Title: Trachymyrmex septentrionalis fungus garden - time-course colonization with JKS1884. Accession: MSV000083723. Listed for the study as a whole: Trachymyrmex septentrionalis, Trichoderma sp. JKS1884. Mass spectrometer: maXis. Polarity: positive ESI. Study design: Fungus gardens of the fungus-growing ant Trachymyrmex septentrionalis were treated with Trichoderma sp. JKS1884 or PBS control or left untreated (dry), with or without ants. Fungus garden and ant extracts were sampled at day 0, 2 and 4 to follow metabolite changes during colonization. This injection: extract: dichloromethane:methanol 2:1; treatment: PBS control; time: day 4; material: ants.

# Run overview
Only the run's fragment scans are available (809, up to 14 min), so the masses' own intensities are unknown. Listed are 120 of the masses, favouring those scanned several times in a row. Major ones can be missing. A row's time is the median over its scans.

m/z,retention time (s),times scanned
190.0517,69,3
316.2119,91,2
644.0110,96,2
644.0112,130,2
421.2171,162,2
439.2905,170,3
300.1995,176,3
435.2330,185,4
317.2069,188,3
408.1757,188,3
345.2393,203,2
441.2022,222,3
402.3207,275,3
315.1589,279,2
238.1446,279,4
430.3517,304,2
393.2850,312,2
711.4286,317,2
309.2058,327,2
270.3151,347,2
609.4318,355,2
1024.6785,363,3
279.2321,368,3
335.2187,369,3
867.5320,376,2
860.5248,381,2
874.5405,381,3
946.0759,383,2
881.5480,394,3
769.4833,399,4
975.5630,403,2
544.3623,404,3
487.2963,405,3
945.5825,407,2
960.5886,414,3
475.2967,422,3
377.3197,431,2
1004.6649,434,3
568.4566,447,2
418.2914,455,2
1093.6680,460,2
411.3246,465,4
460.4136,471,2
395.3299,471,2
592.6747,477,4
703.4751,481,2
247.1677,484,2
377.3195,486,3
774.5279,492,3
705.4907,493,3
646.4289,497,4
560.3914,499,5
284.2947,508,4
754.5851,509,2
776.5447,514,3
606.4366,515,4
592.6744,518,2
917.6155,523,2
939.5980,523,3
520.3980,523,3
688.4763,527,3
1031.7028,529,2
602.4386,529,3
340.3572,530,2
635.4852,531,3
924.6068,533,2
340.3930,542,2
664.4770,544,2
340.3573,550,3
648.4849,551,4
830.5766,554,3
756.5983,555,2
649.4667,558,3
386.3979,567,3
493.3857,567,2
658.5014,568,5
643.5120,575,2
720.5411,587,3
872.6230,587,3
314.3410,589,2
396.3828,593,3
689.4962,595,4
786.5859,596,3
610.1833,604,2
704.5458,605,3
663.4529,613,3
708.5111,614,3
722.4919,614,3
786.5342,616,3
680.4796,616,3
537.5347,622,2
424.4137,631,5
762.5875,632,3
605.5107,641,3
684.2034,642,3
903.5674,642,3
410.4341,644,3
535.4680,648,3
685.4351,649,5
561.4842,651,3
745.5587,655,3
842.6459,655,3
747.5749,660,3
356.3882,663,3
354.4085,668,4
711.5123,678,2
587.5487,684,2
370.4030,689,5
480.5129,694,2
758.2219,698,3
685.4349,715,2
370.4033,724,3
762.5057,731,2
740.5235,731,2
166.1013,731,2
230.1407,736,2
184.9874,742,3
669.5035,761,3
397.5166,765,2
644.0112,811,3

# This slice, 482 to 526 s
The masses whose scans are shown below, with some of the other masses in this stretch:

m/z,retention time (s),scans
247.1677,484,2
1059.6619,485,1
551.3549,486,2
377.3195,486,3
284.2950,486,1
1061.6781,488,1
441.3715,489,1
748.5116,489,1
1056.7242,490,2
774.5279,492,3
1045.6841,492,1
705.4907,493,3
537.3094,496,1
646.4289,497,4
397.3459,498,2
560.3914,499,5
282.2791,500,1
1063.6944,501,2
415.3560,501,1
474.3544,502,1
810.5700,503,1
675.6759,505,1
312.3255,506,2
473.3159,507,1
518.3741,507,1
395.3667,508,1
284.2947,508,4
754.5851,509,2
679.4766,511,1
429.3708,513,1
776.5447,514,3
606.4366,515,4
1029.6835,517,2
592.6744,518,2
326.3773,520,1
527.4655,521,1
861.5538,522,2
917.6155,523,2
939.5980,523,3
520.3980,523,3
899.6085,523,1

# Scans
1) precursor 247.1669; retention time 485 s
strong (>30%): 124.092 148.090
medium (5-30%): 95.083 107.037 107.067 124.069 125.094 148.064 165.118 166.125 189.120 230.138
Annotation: Tentative composition C12H19N6+. A better scan would help confirm this. Some main peaks are unassigned, so the spectrum may be mixed.

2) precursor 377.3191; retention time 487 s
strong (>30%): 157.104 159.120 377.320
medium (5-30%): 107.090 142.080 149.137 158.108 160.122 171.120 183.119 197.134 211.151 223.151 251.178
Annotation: Composition C28H41+; not identified further. A better scan would help confirm this. Some main peaks are unassigned, so the spectrum may be mixed.

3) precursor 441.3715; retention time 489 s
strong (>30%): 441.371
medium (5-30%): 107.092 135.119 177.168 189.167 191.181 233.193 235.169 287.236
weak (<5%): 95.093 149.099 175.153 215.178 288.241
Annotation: Unassigned.

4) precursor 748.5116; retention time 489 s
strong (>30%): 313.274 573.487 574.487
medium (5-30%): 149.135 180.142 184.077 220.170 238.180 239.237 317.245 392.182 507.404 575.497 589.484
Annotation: Likely formula C39H74NO10P ([M+H]+, ion C39H75NO10P+). Likely class: Glycerophospholipids.
Assigned peaks: 184.077: C12H10NO+ | 220.170: C14H22NO+ | 238.180: C14H24NO2+ | 239.237: C16H31O+ | 313.274: C19H37O3+ | 507.404: C31H55O5+ | 573.487: C37H65O4+ | 574.487: C36H64NO4+ | 589.484: C37H65O5+

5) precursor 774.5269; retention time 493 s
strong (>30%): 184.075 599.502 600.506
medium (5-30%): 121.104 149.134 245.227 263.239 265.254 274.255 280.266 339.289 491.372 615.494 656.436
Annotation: Likely formula C41H76NO10P ([M+H]+, ion C41H77NO10P+). Likely class: Glycerophospholipids.
Assigned peaks: 149.134: C11H17+ | 184.075: C5H15NO4P+ | 245.227: C18H29+ | 263.239: C18H31O+ | 265.254: C18H33O+ | 274.255: C19H32N+ | 280.266: C18H34NO+ | 339.289: C21H39O3+ | 615.494: C39H68O3P+ | 656.436: C35H63NO8P+

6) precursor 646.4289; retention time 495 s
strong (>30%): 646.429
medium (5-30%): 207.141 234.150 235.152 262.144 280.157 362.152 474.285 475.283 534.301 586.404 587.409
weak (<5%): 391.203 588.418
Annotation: Likely formula C35H61NO8 ([M+Na]+, ion C35H61NNaO8+). A better scan would help confirm this.
Assigned peaks: 234.150: C14H20NO2+ | 280.157: C15H22NO4+ | 474.285: C25H41NNaO6+ | 646.429: C35H61NNaO8+ (precursor)

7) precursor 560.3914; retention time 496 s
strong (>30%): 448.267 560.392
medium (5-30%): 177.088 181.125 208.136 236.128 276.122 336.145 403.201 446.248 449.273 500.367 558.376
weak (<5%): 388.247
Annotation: Likely formula C31H55NO6 ([M+Na]+, ion C31H55NNaO6+). A better scan would help confirm this.
Assigned peaks: 276.122: C13H19NNaO4+ | 336.145: C15H23NNaO6+ | 388.247: C21H35NNaO4+ | 448.267: C23H39NNaO6+ | 560.392: C31H55NNaO6+ (precursor)

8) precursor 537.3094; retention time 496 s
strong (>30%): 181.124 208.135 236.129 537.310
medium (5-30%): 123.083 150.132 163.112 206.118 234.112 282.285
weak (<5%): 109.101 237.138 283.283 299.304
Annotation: Tentative composition C31H47NaO4P+. This ion alone may not settle the call.

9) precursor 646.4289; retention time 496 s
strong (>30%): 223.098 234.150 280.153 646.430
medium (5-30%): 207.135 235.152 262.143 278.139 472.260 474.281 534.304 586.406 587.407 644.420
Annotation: Likely formula C35H61NO8 ([M+Na]+, ion C35H61NNaO8+). A better scan would help confirm this.
Assigned peaks: 207.135: C11H20NaO2+ | 223.098: C12H15O4+ | 234.150: C14H20NO2+ | 262.143: C13H21NNaO3+ | 280.153: C13H23NNaO4+ | 534.304: C27H45NNaO8+ | 646.430: C35H61NNaO8+ (precursor)

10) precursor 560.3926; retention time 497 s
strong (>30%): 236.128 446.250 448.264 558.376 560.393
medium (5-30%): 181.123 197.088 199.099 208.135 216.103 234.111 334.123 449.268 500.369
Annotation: Tentative composition C31H55NNaO6+. A better scan would help confirm this.

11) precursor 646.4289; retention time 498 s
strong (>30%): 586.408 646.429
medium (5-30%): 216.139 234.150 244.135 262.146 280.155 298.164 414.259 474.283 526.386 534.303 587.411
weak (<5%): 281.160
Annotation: Tentative composition C35H61NNaO8+.
Assigned peaks: 216.139: C14H18NO+ | 234.150: C14H20NO2+ | 244.135: C15H18NO2+ | 262.146: C15H20NO3+ | 298.164: C13H25NNaO5+ | 474.283: C25H41NNaO6+ | 534.303: C27H45NNaO8+ | 586.408: C33H57NNaO6+ loss of C2H4O2 | 646.429: C35H61NNaO8+ (precursor)

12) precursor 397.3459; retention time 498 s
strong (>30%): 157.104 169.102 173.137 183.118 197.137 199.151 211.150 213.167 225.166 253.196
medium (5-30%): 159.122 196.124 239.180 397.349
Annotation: Composition C28H45O+; not identified further. Some main peaks are unassigned, so the spectrum may be mixed.

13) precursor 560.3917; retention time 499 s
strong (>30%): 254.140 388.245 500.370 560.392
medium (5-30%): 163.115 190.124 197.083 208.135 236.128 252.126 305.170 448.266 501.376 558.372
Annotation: Likely formula C31H55NO6 ([M+Na]+, ion C31H55NNaO6+).
Assigned peaks: 190.124: C12H16NO+ | 208.135: C12H18NO2+ | 252.126: C13H18NO4+ | 254.140: C13H20NO4+ | 388.245: C21H35NNaO4+ | 500.370: C29H51NNaO4+ loss of C2H4O2 | 560.392: C31H55NNaO6+ (precursor)

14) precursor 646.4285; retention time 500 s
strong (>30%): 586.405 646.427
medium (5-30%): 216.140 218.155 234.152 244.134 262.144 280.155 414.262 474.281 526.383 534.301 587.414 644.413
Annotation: Likely formula C35H61NO8 ([M+Na]+, ion C35H61NNaO8+).
Assigned peaks: 216.140: C14H18NO+ | 218.155: C14H20NO+ | 234.152: C14H20NO2+ | 244.134: C15H18NO2+ | 414.262: C23H37NNaO4+ | 646.427: C35H61NNaO8+ (precursor)

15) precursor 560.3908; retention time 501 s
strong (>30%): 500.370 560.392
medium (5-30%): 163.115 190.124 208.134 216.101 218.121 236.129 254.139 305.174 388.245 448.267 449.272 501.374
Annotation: Likely formula C31H55NO6 ([M+Na]+, ion C31H55NNaO6+).
Assigned peaks: 190.124: C12H16NO+ | 208.134: C12H18NO2+ | 216.101: C11H15NNaO2+ | 236.129: C13H18NO3+ | 448.267: C23H39NNaO6+ | 560.392: C31H55NNaO6+ (precursor)

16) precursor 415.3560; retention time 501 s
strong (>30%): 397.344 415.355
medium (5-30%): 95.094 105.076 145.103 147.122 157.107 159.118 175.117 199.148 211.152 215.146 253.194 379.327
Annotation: Fragments with one fitting formula: 159.118 C12H15+.

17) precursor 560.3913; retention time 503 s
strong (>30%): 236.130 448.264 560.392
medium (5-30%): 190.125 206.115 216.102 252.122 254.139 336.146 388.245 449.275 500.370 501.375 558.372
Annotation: Likely formula C31H55NO6 ([M+Na]+, ion C31H55NNaO6+).
Assigned peaks: 190.125: C12H16NO+ | 216.102: C13H14NO2+ | 236.130: C13H18NO3+ | 252.122: C11H19NNaO4+ | 336.146: C15H23NNaO6+ | 449.275: C23H40NNaO6+• | 560.392: C31H55NNaO6+ (precursor)

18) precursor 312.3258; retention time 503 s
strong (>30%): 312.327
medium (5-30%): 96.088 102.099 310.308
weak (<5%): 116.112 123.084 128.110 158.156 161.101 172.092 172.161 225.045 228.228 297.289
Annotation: Tentative composition C20H42NO+. A better scan would help confirm this.

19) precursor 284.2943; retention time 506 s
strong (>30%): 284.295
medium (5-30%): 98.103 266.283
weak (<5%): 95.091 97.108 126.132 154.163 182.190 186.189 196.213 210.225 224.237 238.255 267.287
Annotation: Composition C18H38NO+; not identified further. A better scan would help confirm this.

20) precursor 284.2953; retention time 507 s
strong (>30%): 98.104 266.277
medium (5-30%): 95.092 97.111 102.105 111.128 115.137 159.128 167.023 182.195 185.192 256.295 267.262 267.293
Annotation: Composition C18H38NO+; not identified further. A better scan would help confirm this.

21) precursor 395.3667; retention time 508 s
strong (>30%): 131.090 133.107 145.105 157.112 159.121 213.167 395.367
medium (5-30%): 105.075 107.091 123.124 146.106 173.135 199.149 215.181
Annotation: Tentative composition C29H47+. Some main peaks are unassigned, so the spectrum may be mixed.

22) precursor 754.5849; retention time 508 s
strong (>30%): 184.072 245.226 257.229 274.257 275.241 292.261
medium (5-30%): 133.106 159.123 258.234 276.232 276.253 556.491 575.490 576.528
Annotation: Unknown.

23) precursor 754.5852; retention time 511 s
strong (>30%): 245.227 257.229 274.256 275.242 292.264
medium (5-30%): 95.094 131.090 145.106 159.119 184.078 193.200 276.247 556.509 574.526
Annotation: Likely formula C43H79NO9 ([M+H]+, ion C43H80NO9+). Likely class: Sphingolipids.
Assigned peaks: 184.078: C12H10NO+ | 245.227: C18H29+ | 257.229: C19H29+ | 274.256: C19H32N+ | 292.264: C19H34NO+

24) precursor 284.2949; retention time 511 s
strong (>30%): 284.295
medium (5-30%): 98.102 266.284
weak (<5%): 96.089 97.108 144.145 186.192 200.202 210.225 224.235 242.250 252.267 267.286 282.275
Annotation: Likely formula C18H37NO ([M+H]+, ion C18H38NO+).
Assigned peaks: 200.202: C12H26NO+ loss of C6H12 | 242.250: C15H32NO+ loss of C3H6 | 266.284: C18H36N+ loss of H2O | 284.295: C18H38NO+ (precursor)

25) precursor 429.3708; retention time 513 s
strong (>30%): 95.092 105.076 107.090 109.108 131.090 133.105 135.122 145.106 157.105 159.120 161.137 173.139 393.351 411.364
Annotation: Composition C29H49O2+; not identified further. A better scan would help confirm this. Some main peaks are unassigned, so the spectrum may be mixed.

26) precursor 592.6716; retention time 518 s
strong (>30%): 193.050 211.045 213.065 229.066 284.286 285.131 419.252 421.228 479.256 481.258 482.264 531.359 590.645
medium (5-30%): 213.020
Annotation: Tentative composition C41H86N+. A better scan would help confirm this.

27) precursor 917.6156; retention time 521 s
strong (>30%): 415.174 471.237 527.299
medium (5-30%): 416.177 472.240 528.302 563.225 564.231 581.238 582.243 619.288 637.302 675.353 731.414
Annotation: [M+H]+ of C56H84O10; best candidate, uncertain: CC(C)(C)c1cc(CCC(=O)OCC(CO)(COC(=O)CCc2cc(C(C)(C)C)c(O)c(C(C)(C)C)c2)COC(=O)CCc2cc(C(C)(C)C)c(O)c(C(C)(C)C)c2)cc(C(C)(C)C)c1O. A better scan would help confirm this.
Chance of each structure for C56H84O10 [M+H]+: CC(C)(C)c1cc(CCC(=O)OCC(CO)(COC(=O)CCc2cc(C(C)(C)C)c(O)c(C(C)(C)C)c2)COC(=O)CCc2cc(C(C)(C)C)c(O)c(C(C)(C)C)c2)cc(C(C)(C)C)c1O 0.67 | not listed 0.33
Assigned peaks: 415.174: C30H23O2+ | 471.237: C34H31O2+ | 581.238: C32H37O10+ | 637.302: C36H45O10+ | 675.353: C40H51O9+ | 731.414: C44H59O9+

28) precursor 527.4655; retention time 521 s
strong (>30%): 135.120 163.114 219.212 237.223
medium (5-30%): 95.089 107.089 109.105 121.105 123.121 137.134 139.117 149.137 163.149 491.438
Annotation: Composition C32H63O5+; not identified further. A better scan would help confirm this. Some main peaks are unassigned, so the spectrum may be mixed.

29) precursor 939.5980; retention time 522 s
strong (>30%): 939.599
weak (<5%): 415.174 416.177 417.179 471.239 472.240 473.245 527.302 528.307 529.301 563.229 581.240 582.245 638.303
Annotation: Elutes with scan 27, and together they fit one molecule, C56H84O10, as [M+H]+ there and [M+Na]+ here. That would make the ion C56H84NaO10+.
Chance of each structure for C56H84O10 [M+Na]+: CC(C)(C)c1cc(CCC(=O)OCC(CO)(COC(=O)CCc2cc(C(C)(C)C)c(O)c(C(C)(C)C)c2)COC(=O)CCc2cc(C(C)(C)C)c(O)c(C(C)(C)C)c2)cc(C(C)(C)C)c1O 0.38 | not listed 0.62
Assigned peaks: 528.307: C29H45NaO7+• | 582.245: C30H39NaO10+• | 939.599: C56H84NaO10+ (precursor)

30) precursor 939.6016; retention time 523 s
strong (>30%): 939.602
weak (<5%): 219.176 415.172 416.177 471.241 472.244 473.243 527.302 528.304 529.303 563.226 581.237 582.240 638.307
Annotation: Elutes with scan 27, and together they fit one molecule, C56H84O10, as [M+H]+ there and [M+Na]+ here. That would make the ion C56H84NaO10+.
Chance of each structure for C56H84O10 [M+Na]+: CC(C)(C)c1cc(CCC(=O)OCC(CO)(COC(=O)CCc2cc(C(C)(C)C)c(O)c(C(C)(C)C)c2)COC(=O)CCc2cc(C(C)(C)C)c(O)c(C(C)(C)C)c2)cc(C(C)(C)C)c1O 0.38 | not listed 0.62
Assigned peaks: 219.176: C15H23O+ | 471.241: C27H35O7+ | 473.243: C23H37O10+ | 563.226: C30H36NaO9+ | 581.237: C30H38NaO10+ | 638.307: C34H47NaO10+• | 939.602: C56H84NaO10+ (precursor)

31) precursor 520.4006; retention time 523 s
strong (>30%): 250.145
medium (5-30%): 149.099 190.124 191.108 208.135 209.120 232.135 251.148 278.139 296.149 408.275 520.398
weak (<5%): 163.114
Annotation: Tentative formulas, best first: C31H54NO5+ 0.37.

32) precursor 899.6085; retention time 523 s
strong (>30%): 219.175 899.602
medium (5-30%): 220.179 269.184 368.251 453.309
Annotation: Tentative composition C56H83O9+.
Chance of each structure for C56H84O10 [M+H-H2O]+: CC(C)(C)c1cc(CCC(=O)OCC(CO)(COC(=O)CCc2cc(C(C)(C)C)c(O)c(C(C)(C)C)c2)COC(=O)CCc2cc(C(C)(C)C)c(O)c(C(C)(C)C)c2)cc(C(C)(C)C)c1O 0.32 | not listed 0.68
Assigned peaks: 219.175: C15H23O+ | 453.309: C22H45O9+ | 899.602: C56H83O9+ (precursor)

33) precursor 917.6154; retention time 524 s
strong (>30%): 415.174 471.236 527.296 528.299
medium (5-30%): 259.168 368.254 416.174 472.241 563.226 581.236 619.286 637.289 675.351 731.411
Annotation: Tentative composition C56H85O10+. A better scan would help confirm this.

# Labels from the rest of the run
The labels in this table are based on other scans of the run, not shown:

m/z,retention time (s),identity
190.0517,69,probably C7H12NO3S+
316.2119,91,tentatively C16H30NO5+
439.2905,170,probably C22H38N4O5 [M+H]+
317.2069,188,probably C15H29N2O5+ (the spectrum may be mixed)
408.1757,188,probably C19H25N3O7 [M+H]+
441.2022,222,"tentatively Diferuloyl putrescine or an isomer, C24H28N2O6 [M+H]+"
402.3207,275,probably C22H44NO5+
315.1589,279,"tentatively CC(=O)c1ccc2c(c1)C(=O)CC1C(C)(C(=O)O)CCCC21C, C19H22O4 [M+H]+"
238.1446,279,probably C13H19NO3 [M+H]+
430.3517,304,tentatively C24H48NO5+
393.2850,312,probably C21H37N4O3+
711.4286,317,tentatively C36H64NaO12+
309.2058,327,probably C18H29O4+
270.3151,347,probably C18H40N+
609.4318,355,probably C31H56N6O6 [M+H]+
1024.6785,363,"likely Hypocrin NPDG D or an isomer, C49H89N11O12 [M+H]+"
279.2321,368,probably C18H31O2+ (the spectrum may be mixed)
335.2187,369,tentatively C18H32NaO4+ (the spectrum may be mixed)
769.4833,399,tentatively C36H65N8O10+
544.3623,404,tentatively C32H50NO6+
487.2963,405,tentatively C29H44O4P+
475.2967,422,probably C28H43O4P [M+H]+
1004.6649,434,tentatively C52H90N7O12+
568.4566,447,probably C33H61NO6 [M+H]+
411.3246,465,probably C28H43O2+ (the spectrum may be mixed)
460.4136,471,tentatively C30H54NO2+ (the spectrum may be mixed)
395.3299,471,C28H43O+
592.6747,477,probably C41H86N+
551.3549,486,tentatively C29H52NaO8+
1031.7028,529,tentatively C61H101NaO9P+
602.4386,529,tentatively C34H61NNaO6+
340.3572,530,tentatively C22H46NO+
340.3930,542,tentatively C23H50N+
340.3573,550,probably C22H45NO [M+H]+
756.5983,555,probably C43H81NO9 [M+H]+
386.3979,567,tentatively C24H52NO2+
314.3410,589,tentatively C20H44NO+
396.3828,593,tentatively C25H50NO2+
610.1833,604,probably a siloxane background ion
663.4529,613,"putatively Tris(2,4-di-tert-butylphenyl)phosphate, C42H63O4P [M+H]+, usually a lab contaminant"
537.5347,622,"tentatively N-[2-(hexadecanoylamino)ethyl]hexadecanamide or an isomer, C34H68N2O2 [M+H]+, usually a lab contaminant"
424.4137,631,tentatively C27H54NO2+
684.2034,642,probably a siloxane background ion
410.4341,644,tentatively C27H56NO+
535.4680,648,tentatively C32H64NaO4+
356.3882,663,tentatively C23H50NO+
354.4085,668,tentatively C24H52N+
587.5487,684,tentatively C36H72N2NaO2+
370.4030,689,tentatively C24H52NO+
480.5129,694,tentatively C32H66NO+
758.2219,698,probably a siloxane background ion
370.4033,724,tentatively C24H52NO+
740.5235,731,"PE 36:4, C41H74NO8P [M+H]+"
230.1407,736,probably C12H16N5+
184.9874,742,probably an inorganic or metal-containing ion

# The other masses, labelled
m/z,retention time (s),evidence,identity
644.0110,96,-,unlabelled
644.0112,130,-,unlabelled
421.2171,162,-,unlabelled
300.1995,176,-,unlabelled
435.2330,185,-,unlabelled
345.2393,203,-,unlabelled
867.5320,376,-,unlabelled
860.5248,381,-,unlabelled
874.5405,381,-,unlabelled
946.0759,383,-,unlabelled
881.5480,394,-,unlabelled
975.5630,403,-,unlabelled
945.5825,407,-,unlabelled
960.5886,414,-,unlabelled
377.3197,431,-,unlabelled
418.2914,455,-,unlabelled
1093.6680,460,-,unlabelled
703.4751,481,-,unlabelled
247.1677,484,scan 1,tentatively C12H19N6+ (the spectrum may be mixed)
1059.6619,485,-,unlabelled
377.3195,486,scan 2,probably C28H41+ (the spectrum may be mixed)
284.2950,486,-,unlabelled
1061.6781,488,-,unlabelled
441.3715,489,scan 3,unlabelled
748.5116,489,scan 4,probably C39H74NO10P [M+H]+
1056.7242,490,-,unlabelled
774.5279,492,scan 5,probably C41H76NO10P [M+H]+
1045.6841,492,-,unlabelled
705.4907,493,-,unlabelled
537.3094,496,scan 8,tentatively C31H47NaO4P+
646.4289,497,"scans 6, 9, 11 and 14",probably C35H61NO8 [M+Na]+
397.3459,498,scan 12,probably C28H45O+ (the spectrum may be mixed)
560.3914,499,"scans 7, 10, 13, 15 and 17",probably C31H55NO6 [M+Na]+
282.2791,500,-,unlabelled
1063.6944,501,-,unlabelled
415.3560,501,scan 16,unlabelled
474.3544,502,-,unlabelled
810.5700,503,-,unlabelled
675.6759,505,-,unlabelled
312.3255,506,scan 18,tentatively C20H42NO+
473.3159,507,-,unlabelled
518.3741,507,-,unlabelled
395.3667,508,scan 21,tentatively C29H47+ (the spectrum may be mixed)
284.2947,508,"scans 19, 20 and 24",probably C18H37NO [M+H]+
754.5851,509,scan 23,probably C43H79NO9 [M+H]+
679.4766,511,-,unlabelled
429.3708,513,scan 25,probably C29H49O2+ (the spectrum may be mixed)
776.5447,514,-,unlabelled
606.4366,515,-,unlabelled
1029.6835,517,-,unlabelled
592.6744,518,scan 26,tentatively C41H86N+
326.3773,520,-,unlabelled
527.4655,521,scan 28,probably C32H63O5+ (the spectrum may be mixed)
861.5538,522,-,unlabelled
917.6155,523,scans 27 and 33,"tentatively CC(C)(C)c1cc(CCC(=O)OCC(CO)(COC(=O)CCc2cc(C(C)(C)C)c(O)c(C(C)(C)C)c2)COC(=O)CCc2cc(C(C)(C)C)c(O)c(C(C)(C)C)c2)cc(C(C)(C)C)c1O, C56H84O10 [M+H]+, usually a lab contaminant"
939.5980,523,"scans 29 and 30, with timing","probably [M+Na]+ of the molecule that gives 917.6155 (C56H84O10), usually a lab contaminant"
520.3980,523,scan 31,unlabelled
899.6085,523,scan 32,tentatively C56H83O9+
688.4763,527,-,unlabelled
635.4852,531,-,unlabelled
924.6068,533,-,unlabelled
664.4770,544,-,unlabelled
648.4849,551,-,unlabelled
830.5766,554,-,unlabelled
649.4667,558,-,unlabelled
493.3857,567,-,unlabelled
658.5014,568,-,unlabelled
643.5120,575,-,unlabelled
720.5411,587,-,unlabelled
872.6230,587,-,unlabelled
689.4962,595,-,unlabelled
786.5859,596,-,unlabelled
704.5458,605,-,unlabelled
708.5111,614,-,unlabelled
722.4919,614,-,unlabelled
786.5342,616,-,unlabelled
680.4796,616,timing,"probably [M+NH4]+ of the molecule that gives 663.4529 (putatively Tris(2,4-di-tert-butylphenyl)phosphate), usually a lab contaminant"
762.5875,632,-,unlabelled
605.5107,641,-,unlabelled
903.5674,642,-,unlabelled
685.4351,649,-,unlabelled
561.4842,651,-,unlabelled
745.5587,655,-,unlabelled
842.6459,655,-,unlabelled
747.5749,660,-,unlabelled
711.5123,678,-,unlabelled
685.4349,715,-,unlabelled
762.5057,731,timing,probably [M+Na]+ of the molecule that gives 740.5235 (PE 36:4)
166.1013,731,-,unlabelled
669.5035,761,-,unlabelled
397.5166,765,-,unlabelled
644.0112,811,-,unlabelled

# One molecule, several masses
- At 523 s, 2 masses probably come from one molecule, tentatively CC(C)(C)c1cc(CCC(=O)OCC(CO)(COC(=O)CCc2cc(C(C)(C)C)c(O)c(C(C)(C)C)c2)COC(=O)CCc2cc(C(C)(C)C)c(O)c(C(C)(C)C)c2)cc(C(C)(C)C)c1O (C56H84O10), usually a lab contaminant: 917.6155 [M+H]+ and 939.5980 [M+Na]+.
- At 613 s, 2 masses probably come from one molecule, putatively Tris(2,4-di-tert-butylphenyl)phosphate (C42H63O4P), usually a lab contaminant: 663.4529 [M+H]+ and 680.4796 [M+NH4]+.
- At 731 s, 2 masses probably come from one molecule, PE 36:4 (C41H74NO8P): 740.5235 [M+H]+ and 762.5057 [M+Na]+.